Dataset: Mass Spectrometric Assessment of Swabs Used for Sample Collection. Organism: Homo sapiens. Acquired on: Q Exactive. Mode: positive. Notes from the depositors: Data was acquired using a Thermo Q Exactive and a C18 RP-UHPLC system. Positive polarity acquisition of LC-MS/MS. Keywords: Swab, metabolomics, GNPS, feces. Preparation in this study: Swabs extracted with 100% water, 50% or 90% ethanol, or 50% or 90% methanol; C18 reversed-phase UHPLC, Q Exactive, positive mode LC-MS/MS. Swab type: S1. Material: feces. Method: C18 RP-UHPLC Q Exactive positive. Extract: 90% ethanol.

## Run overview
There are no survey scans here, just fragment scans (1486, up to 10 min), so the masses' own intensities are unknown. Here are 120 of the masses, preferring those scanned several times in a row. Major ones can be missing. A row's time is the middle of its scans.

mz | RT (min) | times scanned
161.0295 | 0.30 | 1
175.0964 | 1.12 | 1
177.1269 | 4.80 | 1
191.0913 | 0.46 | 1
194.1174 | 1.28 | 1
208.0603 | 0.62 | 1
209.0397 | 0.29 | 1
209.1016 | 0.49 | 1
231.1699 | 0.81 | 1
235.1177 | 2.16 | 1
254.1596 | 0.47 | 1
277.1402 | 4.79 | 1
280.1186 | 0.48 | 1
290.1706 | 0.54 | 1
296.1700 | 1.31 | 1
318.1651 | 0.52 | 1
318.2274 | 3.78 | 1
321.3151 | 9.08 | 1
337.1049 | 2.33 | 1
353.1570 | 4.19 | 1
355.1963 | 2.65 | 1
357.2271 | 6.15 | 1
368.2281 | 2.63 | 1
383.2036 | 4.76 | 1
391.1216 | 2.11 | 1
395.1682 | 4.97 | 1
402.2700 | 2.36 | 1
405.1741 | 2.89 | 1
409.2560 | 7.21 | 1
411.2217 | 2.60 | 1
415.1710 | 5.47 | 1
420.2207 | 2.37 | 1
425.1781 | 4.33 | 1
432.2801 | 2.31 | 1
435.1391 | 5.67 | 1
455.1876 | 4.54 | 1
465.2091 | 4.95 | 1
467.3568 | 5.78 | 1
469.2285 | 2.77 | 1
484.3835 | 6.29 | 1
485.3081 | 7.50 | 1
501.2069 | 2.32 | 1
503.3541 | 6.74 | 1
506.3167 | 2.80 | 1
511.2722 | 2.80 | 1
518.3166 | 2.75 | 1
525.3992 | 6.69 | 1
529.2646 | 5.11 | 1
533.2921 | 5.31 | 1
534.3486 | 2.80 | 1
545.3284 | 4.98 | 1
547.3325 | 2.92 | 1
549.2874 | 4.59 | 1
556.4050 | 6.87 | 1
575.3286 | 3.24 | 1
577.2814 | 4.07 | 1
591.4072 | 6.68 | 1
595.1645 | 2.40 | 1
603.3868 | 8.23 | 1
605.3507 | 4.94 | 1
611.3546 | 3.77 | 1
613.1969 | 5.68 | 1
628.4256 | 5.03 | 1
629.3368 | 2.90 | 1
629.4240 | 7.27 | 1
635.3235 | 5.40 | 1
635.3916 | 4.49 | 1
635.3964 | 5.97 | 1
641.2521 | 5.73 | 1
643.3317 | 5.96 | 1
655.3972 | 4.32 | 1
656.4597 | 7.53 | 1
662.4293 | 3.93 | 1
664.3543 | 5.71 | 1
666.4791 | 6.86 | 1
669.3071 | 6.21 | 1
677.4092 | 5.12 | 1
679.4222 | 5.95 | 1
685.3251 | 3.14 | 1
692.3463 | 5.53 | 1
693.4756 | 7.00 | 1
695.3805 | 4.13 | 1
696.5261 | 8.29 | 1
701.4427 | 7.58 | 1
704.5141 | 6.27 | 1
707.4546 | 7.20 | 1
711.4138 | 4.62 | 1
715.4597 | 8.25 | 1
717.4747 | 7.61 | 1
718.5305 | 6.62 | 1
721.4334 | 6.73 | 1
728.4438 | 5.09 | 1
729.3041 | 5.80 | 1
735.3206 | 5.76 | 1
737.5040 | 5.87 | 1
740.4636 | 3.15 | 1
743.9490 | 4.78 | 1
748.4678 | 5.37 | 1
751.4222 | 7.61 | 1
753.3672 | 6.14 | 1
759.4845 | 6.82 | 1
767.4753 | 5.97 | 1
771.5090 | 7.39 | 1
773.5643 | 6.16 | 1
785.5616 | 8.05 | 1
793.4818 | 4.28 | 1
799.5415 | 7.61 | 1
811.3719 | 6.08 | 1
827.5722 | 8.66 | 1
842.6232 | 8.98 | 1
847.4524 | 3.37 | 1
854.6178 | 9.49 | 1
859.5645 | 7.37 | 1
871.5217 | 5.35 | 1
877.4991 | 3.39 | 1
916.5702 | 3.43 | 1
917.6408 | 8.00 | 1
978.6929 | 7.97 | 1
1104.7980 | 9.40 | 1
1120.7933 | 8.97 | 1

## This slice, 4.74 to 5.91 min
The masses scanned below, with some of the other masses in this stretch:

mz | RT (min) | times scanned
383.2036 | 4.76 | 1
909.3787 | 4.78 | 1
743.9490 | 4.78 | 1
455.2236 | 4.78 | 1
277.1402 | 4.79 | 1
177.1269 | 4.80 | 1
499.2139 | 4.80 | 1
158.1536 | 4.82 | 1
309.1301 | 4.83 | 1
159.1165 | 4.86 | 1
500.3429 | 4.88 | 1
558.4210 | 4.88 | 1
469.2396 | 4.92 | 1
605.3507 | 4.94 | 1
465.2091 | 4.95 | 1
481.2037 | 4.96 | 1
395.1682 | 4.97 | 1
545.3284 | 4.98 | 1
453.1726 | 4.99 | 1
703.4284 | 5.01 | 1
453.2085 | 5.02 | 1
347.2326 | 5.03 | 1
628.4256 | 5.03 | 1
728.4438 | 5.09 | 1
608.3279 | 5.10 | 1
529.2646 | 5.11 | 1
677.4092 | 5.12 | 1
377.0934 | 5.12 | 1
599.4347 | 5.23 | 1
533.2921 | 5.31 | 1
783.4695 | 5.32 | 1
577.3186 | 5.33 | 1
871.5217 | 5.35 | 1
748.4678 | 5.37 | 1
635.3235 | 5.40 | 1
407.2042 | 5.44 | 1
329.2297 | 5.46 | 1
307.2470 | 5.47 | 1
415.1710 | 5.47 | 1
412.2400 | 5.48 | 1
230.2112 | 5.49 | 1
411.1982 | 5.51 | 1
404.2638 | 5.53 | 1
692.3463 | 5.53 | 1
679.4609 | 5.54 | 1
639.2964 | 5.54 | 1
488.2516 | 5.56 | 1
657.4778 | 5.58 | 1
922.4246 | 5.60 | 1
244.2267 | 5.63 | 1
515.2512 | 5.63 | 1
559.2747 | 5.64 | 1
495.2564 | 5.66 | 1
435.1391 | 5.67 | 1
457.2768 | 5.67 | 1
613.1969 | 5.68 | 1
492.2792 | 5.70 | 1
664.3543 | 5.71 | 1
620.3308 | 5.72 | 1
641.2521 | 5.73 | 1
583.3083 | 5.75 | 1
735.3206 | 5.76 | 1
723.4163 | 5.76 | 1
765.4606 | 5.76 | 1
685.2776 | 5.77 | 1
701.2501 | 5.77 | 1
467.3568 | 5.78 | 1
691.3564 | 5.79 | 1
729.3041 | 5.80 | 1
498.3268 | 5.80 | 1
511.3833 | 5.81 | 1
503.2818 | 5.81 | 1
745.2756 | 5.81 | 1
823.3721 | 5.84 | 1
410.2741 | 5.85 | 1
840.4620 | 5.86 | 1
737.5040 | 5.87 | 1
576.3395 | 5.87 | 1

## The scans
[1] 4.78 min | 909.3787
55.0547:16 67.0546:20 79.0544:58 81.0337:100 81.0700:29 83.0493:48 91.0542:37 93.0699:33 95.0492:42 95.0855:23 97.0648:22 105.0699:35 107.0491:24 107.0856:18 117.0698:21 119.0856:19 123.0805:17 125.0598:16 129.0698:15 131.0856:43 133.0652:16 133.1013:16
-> Small ions: 131.0856 C10H11+, 129.0698 C10H9+, 125.0598 C7H9O2+, 123.0805 C8H11O+, 119.0856 C9H11+, 117.0698 C9H9+, 107.0856 C8H11+, 107.0491 C7H7O+, 105.0699 C8H9+, 97.0648 C6H9O+, 95.0855 C7H11+, 95.0492 C6H7O+, 93.0699 C7H9+, 91.0542 C7H7+, 83.0493 C5H7O+, 81.0700 C6H9+, 81.0337 C5H5O+, 79.0544 C6H7+, 67.0546 C5H7+, 55.0547 C4H7+.

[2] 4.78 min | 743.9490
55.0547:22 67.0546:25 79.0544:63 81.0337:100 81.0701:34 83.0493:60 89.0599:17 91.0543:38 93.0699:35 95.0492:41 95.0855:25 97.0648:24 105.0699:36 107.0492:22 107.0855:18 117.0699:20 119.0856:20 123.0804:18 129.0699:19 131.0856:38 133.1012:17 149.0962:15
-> Small ions: 149.0962 C10H13O+, 131.0856 C10H11+, 129.0699 C10H9+, 123.0804 C8H11O+, 119.0856 C9H11+, 117.0699 C9H9+, 107.0855 C8H11+, 107.0492 C7H7O+, 105.0699 C8H9+, 97.0648 C6H9O+, 95.0855 C7H11+, 95.0492 C6H7O+, 93.0699 C7H9+, 91.0543 C7H7+, 89.0599 C4H9O2+, 83.0493 C5H7O+, 81.0701 C6H9+, 81.0337 C5H5O+, 79.0544 C6H7+, 67.0546 C5H7+, 55.0547 C4H7+.

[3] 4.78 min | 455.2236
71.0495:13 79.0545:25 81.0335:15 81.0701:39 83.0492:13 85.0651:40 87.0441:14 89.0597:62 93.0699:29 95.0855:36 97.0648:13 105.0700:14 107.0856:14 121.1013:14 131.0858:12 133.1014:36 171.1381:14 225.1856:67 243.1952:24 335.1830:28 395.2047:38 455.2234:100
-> C21H36NaO9+; most likely C21H36O9 as [M+Na]+. No structure assigned. This scan alone may not settle the call.
Peak formulas, by exact mass: 71.0495 = C4H7O+; 79.0545 = C6H7+; 81.0335 = C5H5O+; 81.0701 = C6H9+; 83.0492 = C5H7O+; 85.0651 = C5H9O+; 87.0441 = C4H7O2+; 89.0597 = C4H9O2+; 93.0699 = C7H9+; 95.0855 = C7H11+; 97.0648 = C6H9O+; 105.0700 = C8H9+; 107.0856 = C8H11+; 121.1013 = C9H13+; 131.0858 = C10H11+; 171.1381 = C10H19O2+; 225.1856 = C14H25O2+; 243.1952 = C14H27O3+; 335.1830 = C17H28NaO5+ loss of C4H8O4; 395.2047 = C19H32NaO7+ loss of C2H4O2; 455.2234 = precursor

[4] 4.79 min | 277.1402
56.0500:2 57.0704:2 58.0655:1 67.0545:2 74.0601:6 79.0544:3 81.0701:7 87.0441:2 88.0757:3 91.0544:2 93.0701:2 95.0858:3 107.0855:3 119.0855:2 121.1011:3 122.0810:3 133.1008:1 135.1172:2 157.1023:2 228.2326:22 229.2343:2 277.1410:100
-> Best ion formula, uncertain: C14H22NaO4+. This scan alone may not settle the call.

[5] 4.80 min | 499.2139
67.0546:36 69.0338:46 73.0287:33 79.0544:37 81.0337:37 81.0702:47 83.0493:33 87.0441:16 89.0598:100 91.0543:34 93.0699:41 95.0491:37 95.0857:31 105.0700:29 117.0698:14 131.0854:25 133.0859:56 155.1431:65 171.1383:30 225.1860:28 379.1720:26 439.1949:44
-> Best ion formula, uncertain: C22H36NaO11+. This ion alone may not settle the call.
Peak formulas, by exact mass: 67.0546 = C5H7+; 69.0338 = C4H5O+; 73.0287 = C3H5O2+; 79.0544 = C6H7+; 81.0337 = C5H5O+; 81.0702 = C6H9+; 83.0493 = C5H7O+; 87.0441 = C4H7O2+; 89.0598 = C4H9O2+; 91.0543 = C7H7+; 93.0699 = C7H9+; 95.0491 = C6H7O+; 95.0857 = C7H11+; 105.0700 = C8H9+; 117.0698 = C9H9+; 131.0854 = C10H11+; 155.1431 = C10H19O+; 171.1383 = C10H19O2+; 225.1860 = C14H25O2+; 379.1720 = C18H28NaO7+ loss of C4H8O4; 439.1949 = C20H32NaO9+ loss of C2H4O2

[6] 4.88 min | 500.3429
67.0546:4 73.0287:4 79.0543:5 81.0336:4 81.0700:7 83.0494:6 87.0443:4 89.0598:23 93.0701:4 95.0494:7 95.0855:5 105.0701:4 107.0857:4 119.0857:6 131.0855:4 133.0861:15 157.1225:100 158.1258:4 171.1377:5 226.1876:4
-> C23H50NO10+; most likely C23H46O10 as [M+NH4]+. No structure assigned.
Candidates for C23H46O10 [M+NH4]+, with the chance of each: CCCCCCC(=O)OCCOCCOCCOCCOCCOCCOCCOCCO 0.43; not listed 0.57
Peak formulas, by exact mass: 67.0546 = C5H7+; 73.0287 = C3H5O2+; 79.0543 = C6H7+; 81.0336 = C5H5O+; 81.0700 = C6H9+; 83.0494 = C5H7O+; 87.0443 = C4H7O2+; 89.0598 = C4H9O2+; 95.0494 = C6H7O+; 95.0855 = C7H11+; 105.0701 = C8H9+; 107.0857 = C8H11+; 119.0857 = C9H11+; 157.1225 = C9H17O2+; 171.1377 = C10H19O2+

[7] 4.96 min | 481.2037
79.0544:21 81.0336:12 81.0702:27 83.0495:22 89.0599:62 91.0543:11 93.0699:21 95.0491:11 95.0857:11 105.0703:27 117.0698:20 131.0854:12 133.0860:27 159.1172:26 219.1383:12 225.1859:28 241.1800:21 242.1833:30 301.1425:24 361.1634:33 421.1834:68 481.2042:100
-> C22H34NaO10+; most likely C22H34O10 as [M+Na]+. No structure assigned.
Peak formulas, by exact mass: 79.0544 = C6H7+; 81.0336 = C5H5O+; 81.0702 = C6H9+; 83.0495 = C5H7O+; 89.0599 = C4H9O2+; 91.0543 = C7H7+; 93.0699 = C7H9+; 95.0491 = C6H7O+; 95.0857 = C7H11+; 105.0703 = C8H9+; 117.0698 = C9H9+; 131.0854 = C10H11+; 159.1172 = C12H15+; 219.1383 = C14H19O2+; 225.1859 = C14H25O2+; 241.1800 = C14H25O3+; 301.1425 = C16H22NaO4+ loss of C6H12O6; 421.1834 = C20H30NaO8+ loss of C2H4O2; 481.2042 = precursor

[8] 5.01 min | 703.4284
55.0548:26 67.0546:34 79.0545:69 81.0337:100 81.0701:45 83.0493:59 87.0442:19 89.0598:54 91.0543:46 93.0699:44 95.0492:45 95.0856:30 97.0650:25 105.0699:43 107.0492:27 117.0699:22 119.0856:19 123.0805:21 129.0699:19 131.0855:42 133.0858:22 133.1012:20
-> Small ions: 131.0855 C10H11+, 129.0699 C10H9+, 123.0805 C8H11O+, 119.0856 C9H11+, 117.0699 C9H9+, 107.0492 C7H7O+, 105.0699 C8H9+, 97.0650 C6H9O+, 95.0856 C7H11+, 95.0492 C6H7O+, 93.0699 C7H9+, 91.0543 C7H7+, 89.0598 C4H9O2+, 87.0442 C4H7O2+, 83.0493 C5H7O+, 81.0701 C6H9+, 81.0337 C5H5O+, 79.0545 C6H7+, 67.0546 C5H7+, 55.0548 C4H7+. Tentative formulas, best first: C36H63O13+ 0.11.

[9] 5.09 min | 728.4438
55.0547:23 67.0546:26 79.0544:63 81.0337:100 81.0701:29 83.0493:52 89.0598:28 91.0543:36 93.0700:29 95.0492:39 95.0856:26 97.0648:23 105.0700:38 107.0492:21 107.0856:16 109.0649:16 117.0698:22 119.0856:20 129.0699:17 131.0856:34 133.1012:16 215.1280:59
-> Small ions: 131.0856 C10H11+, 129.0699 C10H9+, 119.0856 C9H11+, 117.0698 C9H9+, 109.0649 C7H9O+, 107.0856 C8H11+, 107.0492 C7H7O+, 105.0700 C8H9+, 97.0648 C6H9O+, 95.0856 C7H11+, 95.0492 C6H7O+, 93.0700 C7H9+, 91.0543 C7H7+, 89.0598 C4H9O2+, 83.0493 C5H7O+, 81.0701 C6H9+, 81.0337 C5H5O+, 79.0544 C6H7+, 67.0546 C5H7+, 55.0547 C4H7+. Tentative formulas, best first: C34H66NO15+ 0.16.

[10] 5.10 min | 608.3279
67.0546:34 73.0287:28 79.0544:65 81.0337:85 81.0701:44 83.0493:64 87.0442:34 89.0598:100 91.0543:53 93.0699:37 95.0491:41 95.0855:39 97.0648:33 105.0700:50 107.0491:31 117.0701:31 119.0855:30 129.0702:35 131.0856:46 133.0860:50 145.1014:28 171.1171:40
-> Tentative formulas, best first: C28H50NO13+ 0.65. Top candidate: [M+NH4]+ of C28H46O13. Assuming C28H50NO13+: fragment formulas: 171.1171 C13H15+, 145.1014 C11H13+, 131.0856 C10H11+, 129.0702 C10H9+, 119.0855 C9H11+, 117.0701 C9H9+, 107.0491 C7H7O+, 105.0700 C8H9+, 97.0648 C6H9O+, 95.0855 C7H11+, 95.0491 C6H7O+, 93.0699 C7H9+, 91.0543 C7H7+, 89.0598 C4H9O2+, 87.0442 C4H7O2+, 83.0493 C5H7O+, 81.0701 C6H9+, 81.0337 C5H5O+, 79.0544 C6H7+, 73.0287 C3H5O2+, 67.0546 C5H7+.

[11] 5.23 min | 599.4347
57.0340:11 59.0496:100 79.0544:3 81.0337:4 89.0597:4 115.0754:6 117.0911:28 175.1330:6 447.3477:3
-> C30H62O11, seen as [M+H]+. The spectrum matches PPG (10), CC(O)COC(C)COC(C)COC(C)COC(C)COC(C)COC(C)COC(C)COC(C)COC(C)CO (MSI level 2).
Peak formulas, by exact mass: 57.0340 = C3H5O+; 59.0496 = C3H7O+; 115.0754 = C6H11O2+; 117.0911 = C6H13O2+; 175.1330 = C9H19O3+

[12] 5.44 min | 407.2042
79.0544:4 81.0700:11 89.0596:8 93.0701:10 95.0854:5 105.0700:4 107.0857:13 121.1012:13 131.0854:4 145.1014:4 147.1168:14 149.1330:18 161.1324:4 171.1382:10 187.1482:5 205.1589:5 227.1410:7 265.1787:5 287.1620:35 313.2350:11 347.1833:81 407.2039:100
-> C20H32NaO7+; most likely C20H32O7 as [M+Na]+. No structure assigned.
Candidates for C20H32O7 [M+Na]+, with the chance of each: CC(=O)OC1CC2(C)C(OC(C)=O)C(C)(O)CCC2C(C)(C)C1OC(C)=O 0.10; not listed 0.90
Peak formulas, by exact mass: 79.0544 = C6H7+; 81.0700 = C6H9+; 89.0596 = C4H9O2+; 93.0701 = C7H9+; 95.0854 = C7H11+; 105.0700 = C8H9+; 107.0857 = C8H11+; 121.1012 = C9H13+; 131.0854 = C10H11+; 145.1014 = C11H13+; 147.1168 = C11H15+; 149.1330 = C11H17+; 161.1324 = C12H17+; 171.1382 = C10H19O2+; 187.1482 = C14H19+; 205.1589 = C14H21O+; 227.1410 = C14H20NaO+ loss of C6H12O6; 287.1620 = C16H24NaO3+ loss of C4H8O4; 347.1833 = C18H28NaO5+ loss of C2H4O2; 407.2039 = precursor

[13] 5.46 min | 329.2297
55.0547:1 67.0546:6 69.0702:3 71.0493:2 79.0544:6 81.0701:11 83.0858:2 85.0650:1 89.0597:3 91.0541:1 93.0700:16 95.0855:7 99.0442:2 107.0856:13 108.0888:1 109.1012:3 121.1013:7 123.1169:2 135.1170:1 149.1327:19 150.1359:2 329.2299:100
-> C16H34NaO5+; most likely C16H34O5 as [M+Na]+. No structure assigned. Class: Organooxygen compounds. This ion alone may not settle the call.
Peak formulas, by exact mass: 67.0546 = C5H7+; 69.0702 = C5H9+; 71.0493 = C4H7O+; 79.0544 = C6H7+; 81.0701 = C6H9+; 83.0858 = C6H11+; 89.0597 = C4H9O2+; 91.0541 = C7H7+; 93.0700 = C7H9+; 95.0855 = C7H11+; 99.0442 = C5H7O2+; 107.0856 = C8H11+; 109.1012 = C8H13+; 121.1013 = C9H13+; 123.1169 = C9H15+; 135.1170 = C10H15+; 149.1327 = C11H17+; 329.2299 = precursor

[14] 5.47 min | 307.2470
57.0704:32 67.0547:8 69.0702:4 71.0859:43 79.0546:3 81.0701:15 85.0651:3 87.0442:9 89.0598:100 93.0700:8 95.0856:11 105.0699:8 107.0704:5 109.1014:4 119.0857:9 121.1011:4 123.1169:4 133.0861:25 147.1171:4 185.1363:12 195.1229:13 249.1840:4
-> Appears at about the same time as scan 13, and together they fit one molecule, C16H34O5, as [M+Na]+ there and [M+H]+ here. [M+H]+ of C16H34O5; a weak lead is CCCCCCCCOCCOCCOCCOCCO or something close to it. Class: Organooxygen compounds.
Candidates for C16H34O5 [M+H]+, with the chance of each: CCCCCCCCOCCOCCOCCOCCO 0.43; 2-[2-[2-[2-(3-methylheptoxy)ethoxy]ethoxy]ethoxy]ethanol, CCCCC(C)CCOCCOCCOCCOCCO 0.03; 2-[2-[2-[2-(2-methylheptoxy)ethoxy]ethoxy]ethoxy]ethanol, CCCCCC(C)COCCOCCOCCOCCO 0.03; not listed 0.51
Peak formulas, by exact mass: 57.0704 = C4H9+; 67.0547 = C5H7+; 71.0859 = C5H11+; 81.0701 = C6H9+; 87.0442 = C4H7O2+; 89.0598 = C4H9O2+; 93.0700 = C7H9+; 95.0856 = C7H11+; 105.0699 = C8H9+; 107.0704 = C4H11O3+; 119.0857 = C9H11+; 195.1229 = C8H19O5+ loss of C8H16

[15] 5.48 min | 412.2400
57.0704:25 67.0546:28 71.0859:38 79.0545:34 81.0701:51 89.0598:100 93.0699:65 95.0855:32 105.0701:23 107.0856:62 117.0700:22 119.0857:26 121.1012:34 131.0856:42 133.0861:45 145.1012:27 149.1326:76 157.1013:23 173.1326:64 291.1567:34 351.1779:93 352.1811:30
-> Small ions: 173.1326 C13H17+, 157.1013 C12H13+, 149.1326 C11H17+, 145.1012 C11H13+, 131.0856 C10H11+, 121.1012 C9H13+, 119.0857 C9H11+, 117.0700 C9H9+, 107.0856 C8H11+, 105.0701 C8H9+, 95.0855 C7H11+, 93.0699 C7H9+, 89.0598 C4H9O2+, 81.0701 C6H9+, 79.0545 C6H7+, 71.0859 C5H11+, 67.0546 C5H7+, 57.0704 C4H9+.

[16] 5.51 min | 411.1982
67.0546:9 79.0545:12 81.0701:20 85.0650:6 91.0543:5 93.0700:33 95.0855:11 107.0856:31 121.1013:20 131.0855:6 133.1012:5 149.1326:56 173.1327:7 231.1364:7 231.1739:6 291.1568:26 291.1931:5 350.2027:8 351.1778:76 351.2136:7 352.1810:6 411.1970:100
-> C19H32NaO8+; most likely C19H32O8 as [M+Na]+. No structure assigned. Class: Carboxylic acids and derivatives.
Peak formulas, by exact mass: 67.0546 = C5H7+; 79.0545 = C6H7+; 81.0701 = C6H9+; 85.0650 = C5H9O+; 91.0543 = C7H7+; 93.0700 = C7H9+; 95.0855 = C7H11+; 107.0856 = C8H11+; 121.1013 = C9H13+; 131.0855 = C10H11+; 149.1326 = C11H17+; 173.1327 = C13H17+; 231.1364 = C13H20NaO2+ loss of C6H12O6; 231.1739 = C16H23O+; 291.1568 = C15H24NaO4+ loss of C4H8O4; 291.1931 = C16H28NaO3+ loss of C3H4O5; 351.1778 = C17H28NaO6+ loss of C2H4O2; 411.1970 = precursor

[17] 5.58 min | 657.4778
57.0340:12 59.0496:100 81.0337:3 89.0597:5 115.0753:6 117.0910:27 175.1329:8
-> Best structure, with high confidence: PPG (11), CC(O)COC(C)COC(C)COC(C)COC(C)COC(C)COC(C)COC(C)COC(C)COC(C)COC(C)CO (C33H68O12, [M+H]+). Class: Organooxygen compounds.
Candidates for C33H68O12 [M+H]+, with the chance of each: PPG (11), CC(O)COC(C)COC(C)COC(C)COC(C)COC(C)COC(C)COC(C)COC(C)COC(C)COC(C)CO 0.90; not listed 0.10
Peak formulas, by exact mass: 57.0340 = C3H5O+; 59.0496 = C3H7O+; 89.0597 = C4H9O2+; 115.0753 = C6H11O2+; 117.0910 = C6H13O2+; 175.1329 = C9H19O3+

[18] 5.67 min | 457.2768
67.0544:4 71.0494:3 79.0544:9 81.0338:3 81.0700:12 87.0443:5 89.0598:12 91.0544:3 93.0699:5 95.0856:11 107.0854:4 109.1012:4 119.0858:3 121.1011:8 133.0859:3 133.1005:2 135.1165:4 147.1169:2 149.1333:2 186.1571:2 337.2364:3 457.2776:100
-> Best ion formula, uncertain: C24H41O8+. This ion alone may not settle the call.
Peak formulas, by exact mass: 67.0544 = C5H7+; 71.0494 = C4H7O+; 79.0544 = C6H7+; 81.0338 = C5H5O+; 81.0700 = C6H9+; 87.0443 = C4H7O2+; 89.0598 = C4H9O2+; 91.0544 = C7H7+; 93.0699 = C7H9+; 95.0856 = C7H11+; 107.0854 = C8H11+; 109.1012 = C8H13+; 119.0858 = C9H11+; 121.1011 = C9H13+; 135.1165 = C10H15+; 147.1169 = C11H15+; 149.1333 = C11H17+; 337.2364 = C20H33O4+ loss of C4H8O4; 457.2776 = precursor

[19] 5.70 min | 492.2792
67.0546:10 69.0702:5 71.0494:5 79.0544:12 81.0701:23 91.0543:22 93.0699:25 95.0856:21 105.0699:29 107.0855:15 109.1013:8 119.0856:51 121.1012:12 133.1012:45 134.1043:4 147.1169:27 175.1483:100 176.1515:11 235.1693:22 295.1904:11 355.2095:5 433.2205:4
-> Level 3: related to the [M+NH4]+ ion of a known compound, CC(=CCC(COC1OC(CO)C(O)C(O)C1O)C(C)C(=O)O)CC1CC(C)C(=O)O1, with +C2H4 (+28.0313 Da). (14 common, 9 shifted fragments) Formula C23H38O10, [M+NH4]+. Treat the relationship as a lead only.
Peak formulas, by exact mass: 67.0546 = C5H7+; 69.0702 = C5H9+; 71.0494 = C4H7O+; 79.0544 = C6H7+; 81.0701 = C6H9+; 91.0543 = C7H7+; 93.0699 = C7H9+; 95.0856 = C7H11+; 105.0699 = C8H9+; 107.0855 = C8H11+; 109.1013 = C8H13+; 119.0856 = C9H11+; 121.1012 = C9H13+; 147.1169 = C11H15+; 175.1483 = C13H19+

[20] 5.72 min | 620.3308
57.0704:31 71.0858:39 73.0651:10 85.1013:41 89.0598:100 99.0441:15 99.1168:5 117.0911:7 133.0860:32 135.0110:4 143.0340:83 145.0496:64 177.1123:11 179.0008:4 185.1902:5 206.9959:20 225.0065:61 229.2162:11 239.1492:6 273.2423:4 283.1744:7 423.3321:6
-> C26H54NO13S+; most likely C26H50O13S as [M+NH4]+. No structure assigned. Class: Fatty Acyls.
Candidates for C26H50O13S [M+NH4]+, with the chance of each: CCCCCCCCCCOCCOCCOCCOCCOCCOCCOC(=O)C(CC(=O)O)S(=O)(=O)O (in silico) 0.06; CCCCCCCCCCOCCOCCOCCOCCOCCOCCOC(=O)CC(C(=O)O)S(=O)(=O)O (in silico) 0.05; not listed 0.89
Peak formulas, by exact mass: 57.0704 = C4H9+; 71.0858 = C5H11+; 73.0651 = C4H9O+; 85.1013 = C6H13+; 89.0598 = C4H9O2+; 99.0441 = C5H7O2+; 99.1168 = C7H15+; 117.0911 = C6H13O2+; 135.0110 = C4H7O3S+; 143.0340 = C6H7O4+; 145.0496 = C6H9O4+; 179.0008 = C5H7O5S+; 185.1902 = C12H25O+; 206.9959 = C6H7O6S+; 225.0065 = C6H9O7S+; 229.2162 = C14H29O2+; 239.1492 = C10H23O6+; 273.2423 = C16H33O3+; 283.1744 = C12H27O7+; 423.3321 = C22H47O7+ loss of C4H7NO6S

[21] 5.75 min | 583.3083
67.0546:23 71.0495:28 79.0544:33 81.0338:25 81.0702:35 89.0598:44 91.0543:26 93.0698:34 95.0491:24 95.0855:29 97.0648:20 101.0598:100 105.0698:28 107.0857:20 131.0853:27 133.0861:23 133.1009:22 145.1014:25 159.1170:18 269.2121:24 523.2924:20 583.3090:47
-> Formula C30H46O11 ([M+H]+), rings plus double bonds: 8. No structure assigned.
Peak formulas, by exact mass: 67.0546 = C5H7+; 71.0495 = C4H7O+; 79.0544 = C6H7+; 81.0338 = C5H5O+; 81.0702 = C6H9+; 89.0598 = C4H9O2+; 91.0543 = C7H7+; 93.0698 = C7H9+; 95.0491 = C6H7O+; 95.0855 = C7H11+; 97.0648 = C6H9O+; 101.0598 = C5H9O2+; 105.0698 = C8H9+; 107.0857 = C8H11+; 131.0853 = C10H11+; 145.1014 = C11H13+; 159.1170 = C12H15+; 269.2121 = C16H29O3+; 523.2924 = C28H43O9+ loss of C2H4O2; 583.3090 = precursor

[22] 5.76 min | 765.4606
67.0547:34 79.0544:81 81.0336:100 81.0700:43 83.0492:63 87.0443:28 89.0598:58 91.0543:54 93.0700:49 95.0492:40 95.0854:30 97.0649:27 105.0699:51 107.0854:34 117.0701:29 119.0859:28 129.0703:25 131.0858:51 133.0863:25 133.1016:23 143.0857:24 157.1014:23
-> Small ions: 157.1014 C12H13+, 143.0857 C11H11+, 131.0858 C10H11+, 129.0703 C10H9+, 119.0859 C9H11+, 117.0701 C9H9+, 107.0854 C8H11+, 105.0699 C8H9+, 97.0649 C6H9O+, 95.0854 C7H11+, 95.0492 C6H7O+, 93.0700 C7H9+, 91.0543 C7H7+, 89.0598 C4H9O2+, 87.0443 C4H7O2+, 83.0492 C5H7O+, 81.0700 C6H9+, 81.0336 C5H5O+, 79.0544 C6H7+, 67.0547 C5H7+.

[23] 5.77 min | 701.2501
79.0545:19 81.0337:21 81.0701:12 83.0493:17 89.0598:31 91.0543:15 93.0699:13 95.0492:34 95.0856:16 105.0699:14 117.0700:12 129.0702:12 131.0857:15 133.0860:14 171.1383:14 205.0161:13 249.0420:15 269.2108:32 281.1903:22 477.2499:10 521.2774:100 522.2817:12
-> Level 4: C29H48O15S2 | [M+H]+.
Peak formulas, by exact mass: 79.0545 = C6H7+; 81.0337 = C5H5O+; 81.0701 = C6H9+; 83.0493 = C5H7O+; 89.0598 = C4H9O2+; 91.0543 = C7H7+; 93.0699 = C7H9+; 95.0492 = C6H7O+; 95.0856 = C7H11+; 105.0699 = C8H9+; 117.0700 = C9H9+; 129.0702 = C10H9+; 131.0857 = C10H11+; 171.1383 = C10H19O2+; 205.0161 = C7H9O5S+; 249.0420 = C9H13O6S+; 269.2108 = C16H29O3+; 281.1903 = C20H25O+; 521.2774 = C25H45O9S+ loss of C4H4O6S

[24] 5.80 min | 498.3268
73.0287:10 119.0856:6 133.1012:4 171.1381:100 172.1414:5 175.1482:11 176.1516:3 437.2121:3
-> C23H48NO10+; most likely C23H44O10 as [M+NH4]+. No structure assigned. Class: Carboxylic acids and derivatives.
Candidates for C23H44O10 [M+NH4]+, with the chance of each: CCCCCCCC(=O)OCCOCCOCCOCCOCCOCCOCC(=O)OC 0.18; CCCCCCCC(=O)OCCOCCOCCOCCOCCOCCOCCC(=O)O 0.11; CCCCC(CC)C(=O)OCCOCCOCCOCCOCCOCCOCCC(=O)O 0.10; not listed 0.61
Peak formulas, by exact mass: 73.0287 = C3H5O2+; 119.0856 = C9H11+; 171.1381 = C10H19O2+; 175.1482 = C13H19+

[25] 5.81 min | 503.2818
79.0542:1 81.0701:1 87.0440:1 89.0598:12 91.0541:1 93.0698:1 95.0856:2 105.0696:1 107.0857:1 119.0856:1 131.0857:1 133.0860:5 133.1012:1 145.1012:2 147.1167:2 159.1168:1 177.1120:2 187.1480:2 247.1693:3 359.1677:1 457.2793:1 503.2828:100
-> Appears at about the same time as scan 24, and together they fit one molecule, C23H44O10, as [M+NH4]+ there and [M+Na]+ here. The ion is then C23H44NaO10+.
Peak formulas, by exact mass: 79.0542 = C6H7+; 81.0701 = C6H9+; 87.0440 = C4H7O2+; 89.0598 = C4H9O2+; 91.0541 = C7H7+; 93.0698 = C7H9+; 95.0856 = C7H11+; 105.0696 = C8H9+; 107.0857 = C8H11+; 119.0856 = C9H11+; 131.0857 = C10H11+; 145.1012 = C11H13+; 147.1167 = C11H15+; 159.1168 = C12H15+; 187.1480 = C14H19+; 247.1693 = C16H23O2+; 359.1677 = C15H28NaO8+ loss of C8H16O2; 457.2793 = C22H42NaO8+ loss of CH2O2; 503.2828 = precursor

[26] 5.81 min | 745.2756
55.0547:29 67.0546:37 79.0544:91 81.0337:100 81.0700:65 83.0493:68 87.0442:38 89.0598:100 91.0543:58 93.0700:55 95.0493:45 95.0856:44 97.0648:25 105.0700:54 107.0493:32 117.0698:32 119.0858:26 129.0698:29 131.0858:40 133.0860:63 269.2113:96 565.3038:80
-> Formula only (level 4): C30H48O21, [M+H]+.
Peak formulas, by exact mass: 55.0547 = C4H7+; 67.0546 = C5H7+; 79.0544 = C6H7+; 81.0337 = C5H5O+; 81.0700 = C6H9+; 83.0493 = C5H7O+; 87.0442 = C4H7O2+; 89.0598 = C4H9O2+; 91.0543 = C7H7+; 93.0700 = C7H9+; 95.0493 = C6H7O+; 95.0856 = C7H11+; 97.0648 = C6H9O+; 105.0700 = C8H9+; 107.0493 = C7H7O+; 117.0698 = C9H9+; 119.0858 = C9H11+; 129.0698 = C10H9+; 131.0858 = C10H11+; 269.2113 = C16H29O3+

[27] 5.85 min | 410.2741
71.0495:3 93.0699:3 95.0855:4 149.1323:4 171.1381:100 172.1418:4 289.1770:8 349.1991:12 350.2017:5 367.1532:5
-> C19H40NO8+; most likely C19H36O8 as [M+NH4]+. No structure assigned. Class: Carboxylic acids and derivatives.
Candidates for C19H36O8 [M+NH4]+, with the chance of each: CCCCCCCC(=O)OCCOCCOCCOCCOCC(=O)OC 0.05; CCCCCCCC(=O)OCCOCCOCCOCCOCCC(=O)O 0.04; CCCCC(CC)C(=O)OCCOCCOCCOCCOCCC(=O)O 0.03; not listed 0.88
Peak formulas, by exact mass: 171.1381 = C10H19O2+

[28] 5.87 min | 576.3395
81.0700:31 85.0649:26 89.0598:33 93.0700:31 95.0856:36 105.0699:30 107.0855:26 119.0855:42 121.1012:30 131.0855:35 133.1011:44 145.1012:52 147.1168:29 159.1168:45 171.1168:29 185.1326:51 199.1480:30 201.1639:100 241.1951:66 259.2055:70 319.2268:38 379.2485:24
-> C28H50NO11+; most likely C28H46O11 as [M+NH4]+. No structure assigned.
Peak formulas, by exact mass: 81.0700 = C6H9+; 85.0649 = C5H9O+; 89.0598 = C4H9O2+; 93.0700 = C7H9+; 95.0856 = C7H11+; 105.0699 = C8H9+; 107.0855 = C8H11+; 119.0855 = C9H11+; 121.1012 = C9H13+; 131.0855 = C10H11+; 145.1012 = C11H13+; 147.1168 = C11H15+; 159.1168 = C12H15+; 171.1168 = C13H15+; 185.1326 = C14H17+; 199.1480 = C15H19+; 201.1639 = C15H21+; 241.1951 = C18H25+; 259.2055 = C18H27O+; 319.2268 = C20H31O3+; 379.2485 = C22H35O5+ loss of C6H15NO6

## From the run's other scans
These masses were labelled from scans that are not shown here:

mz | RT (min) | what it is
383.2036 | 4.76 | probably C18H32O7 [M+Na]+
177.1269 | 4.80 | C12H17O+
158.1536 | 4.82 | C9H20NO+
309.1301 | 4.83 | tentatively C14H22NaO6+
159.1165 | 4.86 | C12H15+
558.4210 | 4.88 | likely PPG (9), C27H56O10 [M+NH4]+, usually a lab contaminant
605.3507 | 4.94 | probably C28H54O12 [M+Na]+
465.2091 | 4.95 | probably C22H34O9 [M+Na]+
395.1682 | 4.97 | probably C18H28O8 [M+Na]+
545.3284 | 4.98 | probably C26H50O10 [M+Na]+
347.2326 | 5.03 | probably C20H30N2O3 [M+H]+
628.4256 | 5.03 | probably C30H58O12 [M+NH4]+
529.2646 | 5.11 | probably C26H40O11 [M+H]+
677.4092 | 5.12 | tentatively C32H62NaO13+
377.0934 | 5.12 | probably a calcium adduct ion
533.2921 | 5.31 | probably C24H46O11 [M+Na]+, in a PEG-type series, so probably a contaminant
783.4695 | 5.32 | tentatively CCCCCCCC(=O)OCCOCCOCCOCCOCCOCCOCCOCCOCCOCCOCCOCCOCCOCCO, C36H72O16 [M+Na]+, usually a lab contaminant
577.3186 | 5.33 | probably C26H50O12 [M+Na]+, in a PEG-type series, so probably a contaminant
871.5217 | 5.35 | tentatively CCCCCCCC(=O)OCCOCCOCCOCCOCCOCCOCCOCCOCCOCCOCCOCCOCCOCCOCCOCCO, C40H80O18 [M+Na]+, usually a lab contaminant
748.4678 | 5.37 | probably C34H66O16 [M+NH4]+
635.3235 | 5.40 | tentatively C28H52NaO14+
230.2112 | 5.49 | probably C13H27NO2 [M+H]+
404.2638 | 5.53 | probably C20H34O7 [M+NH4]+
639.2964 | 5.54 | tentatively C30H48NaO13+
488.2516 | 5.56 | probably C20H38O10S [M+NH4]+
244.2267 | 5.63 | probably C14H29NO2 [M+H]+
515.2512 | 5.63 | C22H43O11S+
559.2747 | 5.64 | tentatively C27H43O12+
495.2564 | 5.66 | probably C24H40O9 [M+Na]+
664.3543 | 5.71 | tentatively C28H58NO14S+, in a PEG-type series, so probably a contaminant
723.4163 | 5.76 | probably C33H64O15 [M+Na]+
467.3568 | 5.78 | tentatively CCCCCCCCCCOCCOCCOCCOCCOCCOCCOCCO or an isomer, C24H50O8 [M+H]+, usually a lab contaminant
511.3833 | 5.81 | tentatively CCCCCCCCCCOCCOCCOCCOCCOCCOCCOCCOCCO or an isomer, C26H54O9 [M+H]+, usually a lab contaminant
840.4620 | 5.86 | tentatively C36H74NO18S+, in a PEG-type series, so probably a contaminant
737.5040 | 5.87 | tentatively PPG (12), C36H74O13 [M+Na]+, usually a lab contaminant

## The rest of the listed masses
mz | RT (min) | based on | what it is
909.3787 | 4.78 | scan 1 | unknown
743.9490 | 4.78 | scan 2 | unknown
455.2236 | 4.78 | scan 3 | probably C21H36O9 [M+Na]+
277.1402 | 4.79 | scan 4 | tentatively C14H22NaO4+
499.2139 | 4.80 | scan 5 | tentatively C22H36NaO11+
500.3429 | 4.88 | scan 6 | probably C23H46O10 [M+NH4]+
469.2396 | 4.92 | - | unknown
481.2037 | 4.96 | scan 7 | probably C22H34O10 [M+Na]+
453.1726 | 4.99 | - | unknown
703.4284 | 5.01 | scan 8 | unknown
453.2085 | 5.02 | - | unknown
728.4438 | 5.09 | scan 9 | unknown
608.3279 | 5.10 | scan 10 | unknown
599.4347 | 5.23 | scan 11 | putatively PPG (10), C30H62O11 [M+H]+, usually a lab contaminant
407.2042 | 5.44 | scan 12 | probably C20H32O7 [M+Na]+
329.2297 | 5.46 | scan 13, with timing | probably [M+Na]+ of the molecule that gives 307.2470 (tentatively CCCCCCCCOCCOCCOCCOCCO or an isomer), usually a lab contaminant
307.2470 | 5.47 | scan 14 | tentatively CCCCCCCCOCCOCCOCCOCCO or an isomer, C16H34O5 [M+H]+, usually a lab contaminant
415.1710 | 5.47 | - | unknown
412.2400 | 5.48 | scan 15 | unknown
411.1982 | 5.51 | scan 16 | probably C19H32O8 [M+Na]+
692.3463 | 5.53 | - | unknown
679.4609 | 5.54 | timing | probably [M+Na]+ of the molecule that gives 657.4778 (PPG (11)), usually a lab contaminant
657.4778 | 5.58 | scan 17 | PPG (11), C33H68O12 [M+H]+, usually a lab contaminant
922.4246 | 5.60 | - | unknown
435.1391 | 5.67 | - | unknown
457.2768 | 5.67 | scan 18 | tentatively C24H41O8+
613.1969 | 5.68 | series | probably a PEG-type polymer or detergent, one of a series with steps of C2H4O
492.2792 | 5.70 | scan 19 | probably C23H38O10 [M+NH4]+
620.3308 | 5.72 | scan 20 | probably C26H50O13S [M+NH4]+
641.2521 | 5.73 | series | probably a PEG-type polymer or detergent, one of a series with steps of C2H4O
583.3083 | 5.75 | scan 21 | probably C30H46O11 [M+H]+
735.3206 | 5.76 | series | probably a PEG-type polymer or detergent, one of a series with steps of C2H4O
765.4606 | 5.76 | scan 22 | unknown
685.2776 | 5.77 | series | probably a PEG-type polymer or detergent, one of a series with steps of C2H4O
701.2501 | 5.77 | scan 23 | probably C29H48O15S2 [M+H]+, in a PEG-type series, so probably a contaminant
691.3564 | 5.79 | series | probably a PEG-type polymer or detergent, one of a series with steps of C2H4O
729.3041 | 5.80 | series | probably a PEG-type polymer or detergent, one of a series with steps of C2H4O
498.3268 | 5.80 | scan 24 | probably C23H44O10 [M+NH4]+
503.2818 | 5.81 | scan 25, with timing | probably [M+Na]+ of the molecule that gives 498.3268 (C23H44O10)
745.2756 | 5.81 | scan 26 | probably C30H48O21 [M+H]+, in a PEG-type series, so probably a contaminant
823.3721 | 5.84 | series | probably a PEG-type polymer or detergent, one of a series with steps of C2H4O
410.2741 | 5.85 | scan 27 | probably C19H36O8 [M+NH4]+
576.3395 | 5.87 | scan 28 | probably C28H46O11 [M+NH4]+

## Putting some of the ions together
- At 5.47 min, 2 masses probably come from one molecule, tentatively CCCCCCCCOCCOCCOCCOCCO or an isomer (C16H34O5), usually a lab contaminant: 307.2470 [M+H]+ and 329.2297 [M+Na]+.
- At 5.58 min, 2 masses probably come from one molecule, PPG (11) (C33H68O12), usually a lab contaminant: 657.4778 [M+H]+ and 679.4609 [M+Na]+.
- At 5.80 min, 2 masses probably come from one molecule, C23H44O10: 498.3268 [M+NH4]+ and 503.2818 [M+Na]+.